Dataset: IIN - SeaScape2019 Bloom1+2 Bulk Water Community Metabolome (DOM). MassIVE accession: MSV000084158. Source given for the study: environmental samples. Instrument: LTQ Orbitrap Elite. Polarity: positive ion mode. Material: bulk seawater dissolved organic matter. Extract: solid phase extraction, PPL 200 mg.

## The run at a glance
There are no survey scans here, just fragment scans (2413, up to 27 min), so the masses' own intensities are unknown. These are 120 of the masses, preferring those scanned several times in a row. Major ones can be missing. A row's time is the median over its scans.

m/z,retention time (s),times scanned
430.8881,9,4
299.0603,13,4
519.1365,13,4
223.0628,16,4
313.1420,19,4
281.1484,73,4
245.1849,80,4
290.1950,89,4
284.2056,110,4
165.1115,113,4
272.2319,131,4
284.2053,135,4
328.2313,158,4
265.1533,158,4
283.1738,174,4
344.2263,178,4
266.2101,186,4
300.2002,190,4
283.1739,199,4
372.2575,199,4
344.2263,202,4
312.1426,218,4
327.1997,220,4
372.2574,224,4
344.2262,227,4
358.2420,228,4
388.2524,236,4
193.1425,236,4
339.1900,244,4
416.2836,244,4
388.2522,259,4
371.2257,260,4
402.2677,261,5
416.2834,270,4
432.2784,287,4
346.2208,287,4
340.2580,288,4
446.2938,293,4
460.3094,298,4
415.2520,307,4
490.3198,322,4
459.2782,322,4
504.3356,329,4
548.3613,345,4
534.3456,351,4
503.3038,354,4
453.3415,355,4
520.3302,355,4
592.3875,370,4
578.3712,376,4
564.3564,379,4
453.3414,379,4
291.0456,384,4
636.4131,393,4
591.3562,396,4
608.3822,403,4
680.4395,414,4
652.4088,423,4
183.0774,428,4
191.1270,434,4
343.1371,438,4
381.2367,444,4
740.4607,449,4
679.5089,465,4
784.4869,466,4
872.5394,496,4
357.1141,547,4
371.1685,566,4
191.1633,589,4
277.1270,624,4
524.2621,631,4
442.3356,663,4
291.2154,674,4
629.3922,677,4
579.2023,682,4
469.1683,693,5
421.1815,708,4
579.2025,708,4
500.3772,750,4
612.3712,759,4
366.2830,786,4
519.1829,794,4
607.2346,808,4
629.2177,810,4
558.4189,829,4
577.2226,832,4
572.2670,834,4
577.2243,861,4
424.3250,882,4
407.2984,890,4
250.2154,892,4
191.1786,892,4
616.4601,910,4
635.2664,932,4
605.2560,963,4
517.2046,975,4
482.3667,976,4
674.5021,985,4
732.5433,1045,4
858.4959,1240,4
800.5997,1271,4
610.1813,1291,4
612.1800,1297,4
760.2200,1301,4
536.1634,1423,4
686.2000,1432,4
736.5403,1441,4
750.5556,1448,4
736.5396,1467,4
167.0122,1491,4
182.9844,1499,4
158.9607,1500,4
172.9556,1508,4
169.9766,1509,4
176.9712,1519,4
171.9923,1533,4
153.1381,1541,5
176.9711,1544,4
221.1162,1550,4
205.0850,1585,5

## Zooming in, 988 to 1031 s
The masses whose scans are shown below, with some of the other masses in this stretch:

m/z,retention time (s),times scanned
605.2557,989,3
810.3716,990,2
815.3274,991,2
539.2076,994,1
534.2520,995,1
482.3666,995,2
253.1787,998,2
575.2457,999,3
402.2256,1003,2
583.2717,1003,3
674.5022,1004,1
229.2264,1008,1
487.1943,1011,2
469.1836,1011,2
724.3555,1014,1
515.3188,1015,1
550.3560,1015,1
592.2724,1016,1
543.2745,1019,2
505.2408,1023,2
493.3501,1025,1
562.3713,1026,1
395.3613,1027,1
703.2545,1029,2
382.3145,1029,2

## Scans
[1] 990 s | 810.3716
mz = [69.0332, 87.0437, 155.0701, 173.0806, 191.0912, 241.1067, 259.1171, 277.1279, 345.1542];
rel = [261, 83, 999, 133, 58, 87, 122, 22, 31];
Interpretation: [M+NH4]+ of C36H56O19, probably CC(O)CC(=O)OC(C)CC(=O)OC(C)CC(=O)OC(C)CC(=O)OC(C)CC(=O)OC(C)CC(=O)OC(C)CC(=O)OC(C)CC(=O)OC(C)CC(=O)O. Estimated probability 0.74. Class: Carboxylic acids and derivatives.
Ranked candidates for C36H56O19 [M+NH4]+:
CC(O)CC(=O)OC(C)CC(=O)OC(C)CC(=O)OC(C)CC(=O)OC(C)CC(=O)OC(C)CC(=O)OC(C)CC(=O)OC(C)CC(=O)OC(C)CC(=O)O (0.74)
other (0.26)
Peaks:
69.0332: C4H5O+
87.0437: C4H7O2+
155.0701: C8H11O3+
173.0806: C8H13O4+
191.0912: C8H15O5+
241.1067: C12H17O5+
259.1171: C12H19O6+

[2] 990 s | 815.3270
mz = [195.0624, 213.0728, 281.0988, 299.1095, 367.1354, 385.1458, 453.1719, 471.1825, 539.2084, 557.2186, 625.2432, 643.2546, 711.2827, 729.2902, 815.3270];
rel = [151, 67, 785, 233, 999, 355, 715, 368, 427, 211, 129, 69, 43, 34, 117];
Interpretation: Comes out with scan 1, and together they fit one molecule, C36H56O19, as [M+NH4]+ there and [M+Na]+ here. [M+Na]+ of C36H56O19, probably CC(O)CC(=O)OC(C)CC(=O)OC(C)CC(=O)OC(C)CC(=O)OC(C)CC(=O)OC(C)CC(=O)OC(C)CC(=O)OC(C)CC(=O)OC(C)CC(=O)O. Estimated probability 0.79. Class: Carboxylic acids and derivatives.
Ranked candidates for C36H56O19 [M+Na]+:
CC(O)CC(=O)OC(C)CC(=O)OC(C)CC(=O)OC(C)CC(=O)OC(C)CC(=O)OC(C)CC(=O)OC(C)CC(=O)OC(C)CC(=O)OC(C)CC(=O)O (0.79)
other (0.21)
Peaks:
195.0624: C8H12NaO4+
213.0728: C8H14NaO5+
281.0988: C12H18NaO6+
299.1095: C12H20NaO7+
367.1354: C16H24NaO8+
385.1458: C16H26NaO9+
453.1719: C20H30NaO10+
471.1825: C20H32NaO11+
539.2084: C24H36NaO12+
557.2186: C24H38NaO13+
625.2432: C28H42NaO14+
643.2546: C28H44NaO15+
815.3270: C36H56NaO19+ precursor

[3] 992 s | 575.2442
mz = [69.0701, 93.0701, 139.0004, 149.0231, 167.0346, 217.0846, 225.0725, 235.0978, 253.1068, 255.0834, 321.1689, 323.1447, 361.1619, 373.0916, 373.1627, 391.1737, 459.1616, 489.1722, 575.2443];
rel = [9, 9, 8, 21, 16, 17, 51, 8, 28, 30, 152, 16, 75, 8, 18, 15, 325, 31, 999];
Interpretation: Ion C28H40NaO11+, likely [M+Na]+ of C28H40O11; structure open. Estimated probability 0.94.
Peaks:
149.0231: C8H5O3+
217.0846: C13H13O3+
225.0725: C9H14NaO5+
253.1068: C13H17O5+
255.0834: C10H16NaO6+
321.1689: C18H25O5+
323.1447: C15H24NaO6+
361.1619: C18H26NaO6+
373.1627: C21H25O6+
391.1737: C21H27O7+
459.1616: C22H28NaO9+
489.1722: C23H30NaO10+ (loss of C5H10O)
575.2443: C28H40NaO11+ precursor

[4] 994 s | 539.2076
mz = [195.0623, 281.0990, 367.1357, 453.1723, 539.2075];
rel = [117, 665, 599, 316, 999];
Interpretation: Ion formula C24H36NaO12+; adduct and structure open. Estimated probability 1.00.
Peaks:
195.0623: C8H12NaO4+
281.0990: C12H18NaO6+
367.1357: C16H24NaO8+
453.1723: C20H30NaO10+ (loss of C4H6O2)
539.2075: C24H36NaO12+ precursor

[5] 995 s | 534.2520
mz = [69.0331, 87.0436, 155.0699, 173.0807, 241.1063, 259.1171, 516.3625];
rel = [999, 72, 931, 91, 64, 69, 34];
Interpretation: Ion C24H40NO12+, likely [M+NH4]+ of C24H36O12; structure open. Estimated probability 0.84. Class: Carboxylic acids and derivatives.
Ranked candidates for C24H36O12 [M+NH4]+:
CC1CC(=O)OC(C)CC(=O)OC(C)CC(=O)OC(C)CC(=O)OC(C)CC(=O)OC(C)CC(=O)O1 (0.41)
other (0.59)
Peaks:
69.0331: C4H5O+
87.0436: C4H7O2+
155.0699: C8H11O3+
173.0807: C8H13O4+
241.1063: C12H17O5+
259.1171: C12H19O6+

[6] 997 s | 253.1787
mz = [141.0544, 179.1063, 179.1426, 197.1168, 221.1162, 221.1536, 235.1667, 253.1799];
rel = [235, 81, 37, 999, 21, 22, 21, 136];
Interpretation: Ion formula C15H25O3+; adduct and structure open. Estimated probability 1.00.
Peaks:
141.0544: C7H9O3+
179.1063: C11H15O2+ (loss of C4H10O)
197.1168: C11H17O3+ (loss of C4H8)
253.1799: C15H25O3+ precursor

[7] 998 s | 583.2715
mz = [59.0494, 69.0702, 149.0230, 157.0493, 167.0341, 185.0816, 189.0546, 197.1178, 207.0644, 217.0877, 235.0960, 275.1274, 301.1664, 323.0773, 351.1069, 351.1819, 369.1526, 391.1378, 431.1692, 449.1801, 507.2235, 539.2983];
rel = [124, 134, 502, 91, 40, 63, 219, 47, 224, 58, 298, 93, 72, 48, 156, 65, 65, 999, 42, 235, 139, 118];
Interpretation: Ion formula probably C29H43O12+. Estimated probability 0.51.
Peaks:
59.0494: C3H7O+
69.0702: C5H9+
149.0230: C8H5O3+
157.0493: C7H9O4+
167.0341: C8H7O4+
189.0546: C11H9O3+
207.0644: C11H11O4+
235.0960: C13H15O4+
275.1274: C16H19O4+
351.1069: C17H19O8+
369.1526: C18H25O8+
391.1378: C20H23O8+
449.1801: C23H29O9+

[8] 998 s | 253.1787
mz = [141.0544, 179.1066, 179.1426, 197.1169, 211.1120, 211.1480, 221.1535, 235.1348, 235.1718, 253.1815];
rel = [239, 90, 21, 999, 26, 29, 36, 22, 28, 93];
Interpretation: Ion C15H25O3+, likely [M+H]+ of C15H24O3; structure open. Estimated probability 0.92.
Peaks:
141.0544: C7H9O3+
179.1066: C11H15O2+ (loss of C4H10O)
197.1169: C11H17O3+ (loss of C4H8)
253.1815: C15H25O3+ precursor

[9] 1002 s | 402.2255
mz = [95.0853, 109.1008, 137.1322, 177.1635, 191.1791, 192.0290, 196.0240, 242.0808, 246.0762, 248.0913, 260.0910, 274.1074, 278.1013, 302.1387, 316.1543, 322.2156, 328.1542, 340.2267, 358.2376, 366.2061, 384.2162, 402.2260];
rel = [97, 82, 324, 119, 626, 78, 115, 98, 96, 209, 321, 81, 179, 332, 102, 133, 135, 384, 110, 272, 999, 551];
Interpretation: Ion formula C23H32NO5+; adduct and structure open. Estimated probability 1.00.
Peaks:
95.0853: C7H11+
109.1008: C8H13+
137.1322: C10H17+
177.1635: C13H21+
191.1791: C14H23+
192.0290: C9H6NO4+
196.0240: C8H6NO5+
242.0808: C14H12NO3+
246.0762: C13H12NO4+
248.0913: C13H14NO4+
260.0910: C14H14NO4+
274.1074: C15H16NO4+
278.1013: C14H16NO5+
302.1387: C17H20NO4+
316.1543: C18H22NO4+ (loss of C5H10O)
322.2156: C22H28NO+ (loss of CH4O4)
328.1542: C19H22NO4+ (loss of C4H10O)
340.2267: C22H30NO2+ (loss of CH2O3)
358.2376: C22H32NO3+ (loss of CO2)
366.2061: C23H28NO3+ (loss of 2 H2O)
384.2162: C23H30NO4+ (loss of H2O)
402.2260: C23H32NO5+ precursor

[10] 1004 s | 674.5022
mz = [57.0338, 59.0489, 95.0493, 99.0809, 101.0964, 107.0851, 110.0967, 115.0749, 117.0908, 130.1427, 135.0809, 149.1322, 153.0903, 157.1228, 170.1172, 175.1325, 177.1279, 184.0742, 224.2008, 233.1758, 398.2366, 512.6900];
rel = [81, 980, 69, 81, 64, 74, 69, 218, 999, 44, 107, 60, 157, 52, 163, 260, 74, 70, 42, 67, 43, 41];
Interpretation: [M+NH4]+ of C33H68O12, probably PPG (11), CC(O)COC(C)COC(C)COC(C)COC(C)COC(C)COC(C)COC(C)COC(C)COC(C)COC(C)CO. Estimated probability 0.88. Class: Organooxygen compounds.
Ranked candidates for C33H68O12 [M+NH4]+:
PPG (11), CC(O)COC(C)COC(C)COC(C)COC(C)COC(C)COC(C)COC(C)COC(C)COC(C)COC(C)CO (0.88)
other (0.12)
Peaks:
57.0338: C3H5O+
59.0489: C3H7O+
95.0493: C6H7O+
99.0809: C6H11O+
101.0964: C6H13O+
107.0851: C8H11+
115.0749: C6H11O2+
117.0908: C6H13O2+
135.0809: C9H11O+
149.1322: C11H17+
153.0903: C9H13O2+
157.1228: C9H17O2+
170.1172: C9H16NO2+
175.1325: C9H19O3+
177.1279: C12H17O+
224.2008: C14H26NO+

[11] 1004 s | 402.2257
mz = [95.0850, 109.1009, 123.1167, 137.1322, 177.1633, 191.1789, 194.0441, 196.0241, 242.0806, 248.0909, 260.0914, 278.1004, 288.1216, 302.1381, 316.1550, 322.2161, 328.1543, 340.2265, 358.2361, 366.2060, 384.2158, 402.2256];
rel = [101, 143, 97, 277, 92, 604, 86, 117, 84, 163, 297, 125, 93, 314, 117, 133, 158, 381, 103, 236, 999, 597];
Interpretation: Ion formula C23H32NO5+; adduct and structure open. Estimated probability 1.00.
Peaks:
95.0850: C7H11+
109.1009: C8H13+
123.1167: C9H15+
137.1322: C10H17+
177.1633: C13H21+
191.1789: C14H23+
194.0441: C9H8NO4+
196.0241: C8H6NO5+
242.0806: C14H12NO3+
248.0909: C13H14NO4+
260.0914: C14H14NO4+
288.1216: C16H18NO4+
302.1381: C17H20NO4+
322.2161: C22H28NO+ (loss of CH4O4)
328.1543: C19H22NO4+ (loss of C4H10O)
340.2265: C22H30NO2+ (loss of CH2O3)
358.2361: C22H32NO3+ (loss of CO2)
366.2060: C23H28NO3+ (loss of 2 H2O)
384.2158: C23H30NO4+ (loss of H2O)
402.2256: C23H32NO5+ precursor

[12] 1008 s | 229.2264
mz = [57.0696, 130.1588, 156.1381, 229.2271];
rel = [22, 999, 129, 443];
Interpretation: Ion C13H29N2O+, likely [M+H]+ of C13H28N2O; structure open. Estimated probability 0.96.
Ranked candidates for C13H28N2O [M+H]+:
1,1,3-tributylurea, CCCCNC(=O)N(CCCC)CCCC (0.22)
other (0.78)
Peaks:
130.1588: C8H20N+ (loss of C5H9NO)
156.1381: C9H18NO+ (loss of C4H11N)
229.2271: C13H29N2O+ precursor

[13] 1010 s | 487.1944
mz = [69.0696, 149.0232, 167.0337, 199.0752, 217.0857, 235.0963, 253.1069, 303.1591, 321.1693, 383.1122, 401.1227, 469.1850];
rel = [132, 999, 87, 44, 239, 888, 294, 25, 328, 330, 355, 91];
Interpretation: Ion formula C26H31O9+; adduct and structure open. Estimated probability 0.94.
Peaks:
69.0696: C5H9+
149.0232: C8H5O3+
167.0337: C8H7O4+
199.0752: C13H11O2+
217.0857: C13H13O3+
235.0963: C13H15O4+
253.1069: C13H17O5+
321.1693: C18H25O5+
383.1122: C21H19O7+
401.1227: C21H21O8+ (loss of C5H10O)
469.1850: C26H29O8+ (loss of H2O)

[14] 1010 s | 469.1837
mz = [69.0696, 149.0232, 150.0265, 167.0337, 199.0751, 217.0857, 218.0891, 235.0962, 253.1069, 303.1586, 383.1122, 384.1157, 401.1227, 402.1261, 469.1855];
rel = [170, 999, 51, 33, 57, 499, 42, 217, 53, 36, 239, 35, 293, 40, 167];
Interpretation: Ion formula probably C26H29O8+. Estimated probability 0.58.
Peaks:
69.0696: C5H9+
149.0232: C8H5O3+
199.0751: C13H11O2+
217.0857: C13H13O3+
235.0962: C13H15O4+
253.1069: C13H17O5+
383.1122: C21H19O7+ (loss of C5H10O)
401.1227: C21H21O8+ (loss of C5H8)
469.1855: C26H29O8+ precursor

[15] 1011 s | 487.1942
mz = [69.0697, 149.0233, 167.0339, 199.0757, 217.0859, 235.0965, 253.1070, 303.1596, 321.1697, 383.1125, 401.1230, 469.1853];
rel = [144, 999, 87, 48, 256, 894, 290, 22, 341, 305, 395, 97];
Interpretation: Ion formula C26H31O9+; adduct and structure open. Estimated probability 0.94.
Peaks:
69.0697: C5H9+
149.0233: C8H5O3+
167.0339: C8H7O4+
199.0757: C13H11O2+
217.0859: C13H13O3+
235.0965: C13H15O4+
253.1070: C13H17O5+
321.1697: C18H25O5+
383.1125: C21H19O7+
401.1230: C21H21O8+ (loss of C5H10O)
469.1853: C26H29O8+ (loss of H2O)

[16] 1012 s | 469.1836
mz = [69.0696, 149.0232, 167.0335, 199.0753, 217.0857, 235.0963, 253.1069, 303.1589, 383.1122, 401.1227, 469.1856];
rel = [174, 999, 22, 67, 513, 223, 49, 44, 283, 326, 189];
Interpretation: Ion formula probably C26H29O8+. Estimated probability 0.58.
Peaks:
69.0696: C5H9+
149.0232: C8H5O3+
199.0753: C13H11O2+
217.0857: C13H13O3+
235.0963: C13H15O4+
253.1069: C13H17O5+
303.1589: C18H23O4+
383.1122: C21H19O7+ (loss of C5H10O)
401.1227: C21H21O8+ (loss of C5H8)
469.1856: C26H29O8+ precursor

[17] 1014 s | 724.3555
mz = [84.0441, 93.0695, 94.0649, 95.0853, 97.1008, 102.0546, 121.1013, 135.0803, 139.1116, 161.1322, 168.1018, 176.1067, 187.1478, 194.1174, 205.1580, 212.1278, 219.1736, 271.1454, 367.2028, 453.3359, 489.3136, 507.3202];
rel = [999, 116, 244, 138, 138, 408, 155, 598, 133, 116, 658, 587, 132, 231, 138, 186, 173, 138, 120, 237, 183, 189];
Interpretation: Formula candidates: C33H60NO12P2+, score 0.67; C42H50N3O8+, score 0.32. Top candidate: [M+H]+ of C33H59NO12P2. If C33H60NO12P2+: peaks explained: 453.3359 C30H45O3+, 367.2028 C20H32O4P+, 271.1454 C14H24O3P+, 219.1736 C15H23O+, 212.1278 C11H18NO3+, 205.1580 C14H21O+, 194.1174 C11H16NO2+, 187.1478 C14H19+, 176.1067 C11H14NO+, 168.1018 C9H14NO2+, 161.1322 C12H17+, 139.1116 C9H15O+, 135.0803 C9H11O+, 121.1013 C9H13+, 102.0546 C4H8NO2+, 97.1008 C7H13+, 95.0853 C7H11+, 94.0649 C6H8N+, 93.0695 C7H9+, 84.0441 C4H6NO+.

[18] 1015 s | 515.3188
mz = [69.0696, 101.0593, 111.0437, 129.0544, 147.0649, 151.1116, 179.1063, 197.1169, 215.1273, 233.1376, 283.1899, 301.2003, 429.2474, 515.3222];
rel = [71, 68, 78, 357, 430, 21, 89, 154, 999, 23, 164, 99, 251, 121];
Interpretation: Formula candidates: C27H47O9+, score 0.90. If C27H47O9+: fragments: 429.2474 C22H37O8+, 301.2003 C16H29O5+, 283.1899 C16H27O4+, 215.1273 C11H19O4+, 197.1169 C11H17O3+, 179.1063 C11H15O2+, 147.0649 C6H11O4+, 129.0544 C6H9O3+, 111.0437 C6H7O2+, 101.0593 C5H9O2+, 69.0696 C5H9+.

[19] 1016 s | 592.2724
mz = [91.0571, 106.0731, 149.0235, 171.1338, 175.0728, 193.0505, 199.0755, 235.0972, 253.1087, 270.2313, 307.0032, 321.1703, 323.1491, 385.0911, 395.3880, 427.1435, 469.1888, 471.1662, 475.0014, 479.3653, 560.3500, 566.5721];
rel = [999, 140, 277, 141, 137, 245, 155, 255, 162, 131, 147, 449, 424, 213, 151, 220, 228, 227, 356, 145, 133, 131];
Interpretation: Ion formula C30H42NO11+; adduct and structure open. This scan alone may not settle the call.

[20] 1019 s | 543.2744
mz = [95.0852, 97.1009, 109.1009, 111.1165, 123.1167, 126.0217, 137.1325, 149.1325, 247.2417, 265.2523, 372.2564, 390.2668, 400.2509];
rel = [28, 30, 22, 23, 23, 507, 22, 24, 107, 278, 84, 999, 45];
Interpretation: Ion C23H47N2O8S2+, likely [M+H]+ of C23H46N2O8S2; structure open. Estimated probability 0.78.
Peaks:
126.0217: C2H8NO3S+
247.2417: C18H31+
265.2523: C18H33O+
372.2564: C20H38NO3S+
390.2668: C20H40NO4S+
400.2509: C21H38NO4S+

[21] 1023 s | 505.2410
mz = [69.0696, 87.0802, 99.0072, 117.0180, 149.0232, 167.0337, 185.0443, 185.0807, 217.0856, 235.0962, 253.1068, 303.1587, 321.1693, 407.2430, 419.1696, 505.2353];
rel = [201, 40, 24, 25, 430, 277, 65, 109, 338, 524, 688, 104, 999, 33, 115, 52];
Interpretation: Ion formula probably C27H37O9+. Estimated probability 0.64.
Peaks:
69.0696: C5H9+
149.0232: C8H5O3+
167.0337: C8H7O4+
185.0443: C8H9O5+
185.0807: C9H13O4+
217.0856: C13H13O3+
235.0962: C13H15O4+
253.1068: C13H17O5+
303.1587: C18H23O4+
321.1693: C18H25O5+
419.1696: C22H27O8+ (loss of C5H10O)

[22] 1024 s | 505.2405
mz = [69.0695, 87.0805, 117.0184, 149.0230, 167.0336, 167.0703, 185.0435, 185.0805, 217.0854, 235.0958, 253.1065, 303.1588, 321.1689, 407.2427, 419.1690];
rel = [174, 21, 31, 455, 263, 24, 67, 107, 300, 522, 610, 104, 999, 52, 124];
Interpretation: Ion formula probably C27H37O9+. Estimated probability 0.64.
Peaks:
69.0695: C5H9+
149.0230: C8H5O3+
167.0336: C8H7O4+
185.0435: C8H9O5+
185.0805: C9H13O4+
217.0854: C13H13O3+
235.0958: C13H15O4+
253.1065: C13H17O5+
303.1588: C18H23O4+
321.1689: C18H25O5+
407.2427: C23H35O6+ (loss of C4H2O3)
419.1690: C22H27O8+ (loss of C5H10O)

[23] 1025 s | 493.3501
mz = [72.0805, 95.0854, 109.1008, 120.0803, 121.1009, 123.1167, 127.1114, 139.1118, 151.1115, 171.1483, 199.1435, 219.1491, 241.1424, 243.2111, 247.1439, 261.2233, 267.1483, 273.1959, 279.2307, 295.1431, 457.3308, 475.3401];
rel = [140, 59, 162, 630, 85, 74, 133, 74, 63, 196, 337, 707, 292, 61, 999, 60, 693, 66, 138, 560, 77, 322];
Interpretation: Mass differences fit H2O to 475.3401. Small ions: 151.1115 C10H15O+, 139.1118 C9H15O+, 127.1114 C8H15O+, 123.1167 C9H15+, 121.1009 C9H13+, 120.0803 C8H10N+, 109.1008 C8H13+, 95.0854 C7H11+, 72.0805 C4H10N+. Commonly read as 120.0803 (phenylalanine immonium), though other structures fit.

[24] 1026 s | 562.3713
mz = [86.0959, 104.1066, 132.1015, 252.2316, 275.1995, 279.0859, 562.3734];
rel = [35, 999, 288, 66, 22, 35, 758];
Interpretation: Ion formula probably C32H52NO7+. Estimated probability 0.85.
Peaks:
104.1066: C5H14NO+
132.1015: C6H14NO2+
252.2316: C16H30NO+
562.3734: C32H52NO7+ precursor

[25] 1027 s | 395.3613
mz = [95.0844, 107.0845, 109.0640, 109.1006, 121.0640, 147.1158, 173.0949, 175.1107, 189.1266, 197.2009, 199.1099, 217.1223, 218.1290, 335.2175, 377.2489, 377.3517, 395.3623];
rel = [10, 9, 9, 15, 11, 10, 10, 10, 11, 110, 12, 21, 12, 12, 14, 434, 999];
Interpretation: Ion formula probably C24H47N2O2+. Estimated probability 0.78.
Peaks:
197.2009: C12H25N2+
377.3517: C24H45N2O+ (loss of H2O)
395.3623: C24H47N2O2+ precursor

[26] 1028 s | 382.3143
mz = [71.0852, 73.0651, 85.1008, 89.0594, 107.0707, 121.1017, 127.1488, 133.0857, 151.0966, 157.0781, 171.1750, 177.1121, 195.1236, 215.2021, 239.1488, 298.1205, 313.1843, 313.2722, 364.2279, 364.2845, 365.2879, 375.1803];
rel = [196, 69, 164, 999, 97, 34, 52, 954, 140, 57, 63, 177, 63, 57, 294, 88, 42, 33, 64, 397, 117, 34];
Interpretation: Ion C19H44NO6+, likely [M+NH4]+ of C19H40O6; structure open. Estimated probability 0.95. Class: Organooxygen compounds.
Peaks:
71.0852: C5H11+
73.0651: C4H9O+
85.1008: C6H13+
89.0594: C4H9O2+
107.0707: C4H11O3+
127.1488: C9H19+
133.0857: C6H13O3+
151.0966: C6H15O4+
177.1121: C8H17O4+
239.1488: C10H23O6+

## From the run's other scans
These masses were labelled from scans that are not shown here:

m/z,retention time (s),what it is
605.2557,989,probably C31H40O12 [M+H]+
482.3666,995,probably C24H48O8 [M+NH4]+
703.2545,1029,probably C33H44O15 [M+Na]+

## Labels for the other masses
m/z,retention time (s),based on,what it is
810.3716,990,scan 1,"likely CC(O)CC(=O)OC(C)CC(=O)OC(C)CC(=O)OC(C)CC(=O)OC(C)CC(=O)OC(C)CC(=O)OC(C)CC(=O)OC(C)CC(=O)OC(C)CC(=O)O, C36H56O19 [M+NH4]+, usually a lab contaminant"
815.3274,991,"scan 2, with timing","probably [M+Na]+ of the molecule that gives 810.3716 (C36H56O19), usually a lab contaminant"
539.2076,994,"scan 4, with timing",probably [M+Na]+ of the molecule that gives 534.2520 (C24H36O12)
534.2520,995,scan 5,probably C24H36O12 [M+NH4]+
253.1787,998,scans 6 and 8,probably C15H24O3 [M+H]+
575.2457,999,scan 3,probably C28H40O11 [M+Na]+
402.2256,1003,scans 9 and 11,C23H32NO5+
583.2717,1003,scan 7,tentatively C29H43O12+
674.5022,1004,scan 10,"likely PPG (11), C33H68O12 [M+NH4]+, usually a lab contaminant"
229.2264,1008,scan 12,probably C13H28N2O [M+H]+
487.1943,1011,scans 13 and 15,C26H31O9+
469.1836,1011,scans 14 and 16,tentatively C26H29O8+
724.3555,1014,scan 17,unknown
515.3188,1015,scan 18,unknown
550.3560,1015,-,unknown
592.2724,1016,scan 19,probably C30H42NO11+
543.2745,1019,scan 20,probably C23H46N2O8S2 [M+H]+
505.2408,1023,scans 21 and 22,tentatively C27H37O9+
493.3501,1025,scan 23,unknown
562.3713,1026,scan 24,tentatively C32H52NO7+
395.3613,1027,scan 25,tentatively C24H47N2O2+
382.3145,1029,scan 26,probably C19H40O6 [M+NH4]+

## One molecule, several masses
- At 990 s, 2 masses probably come from one molecule, likely CC(O)CC(=O)OC(C)CC(=O)OC(C)CC(=O)OC(C)CC(=O)OC(C)CC(=O)OC(C)CC(=O)OC(C)CC(=O)OC(C)CC(=O)OC(C)CC(=O)O (C36H56O19), usually a lab contaminant: 810.3716 [M+NH4]+ and 815.3274 [M+Na]+.
- At 995 s, 2 masses probably come from one molecule, C24H36O12: 534.2520 [M+NH4]+ and 539.2076 [M+Na]+.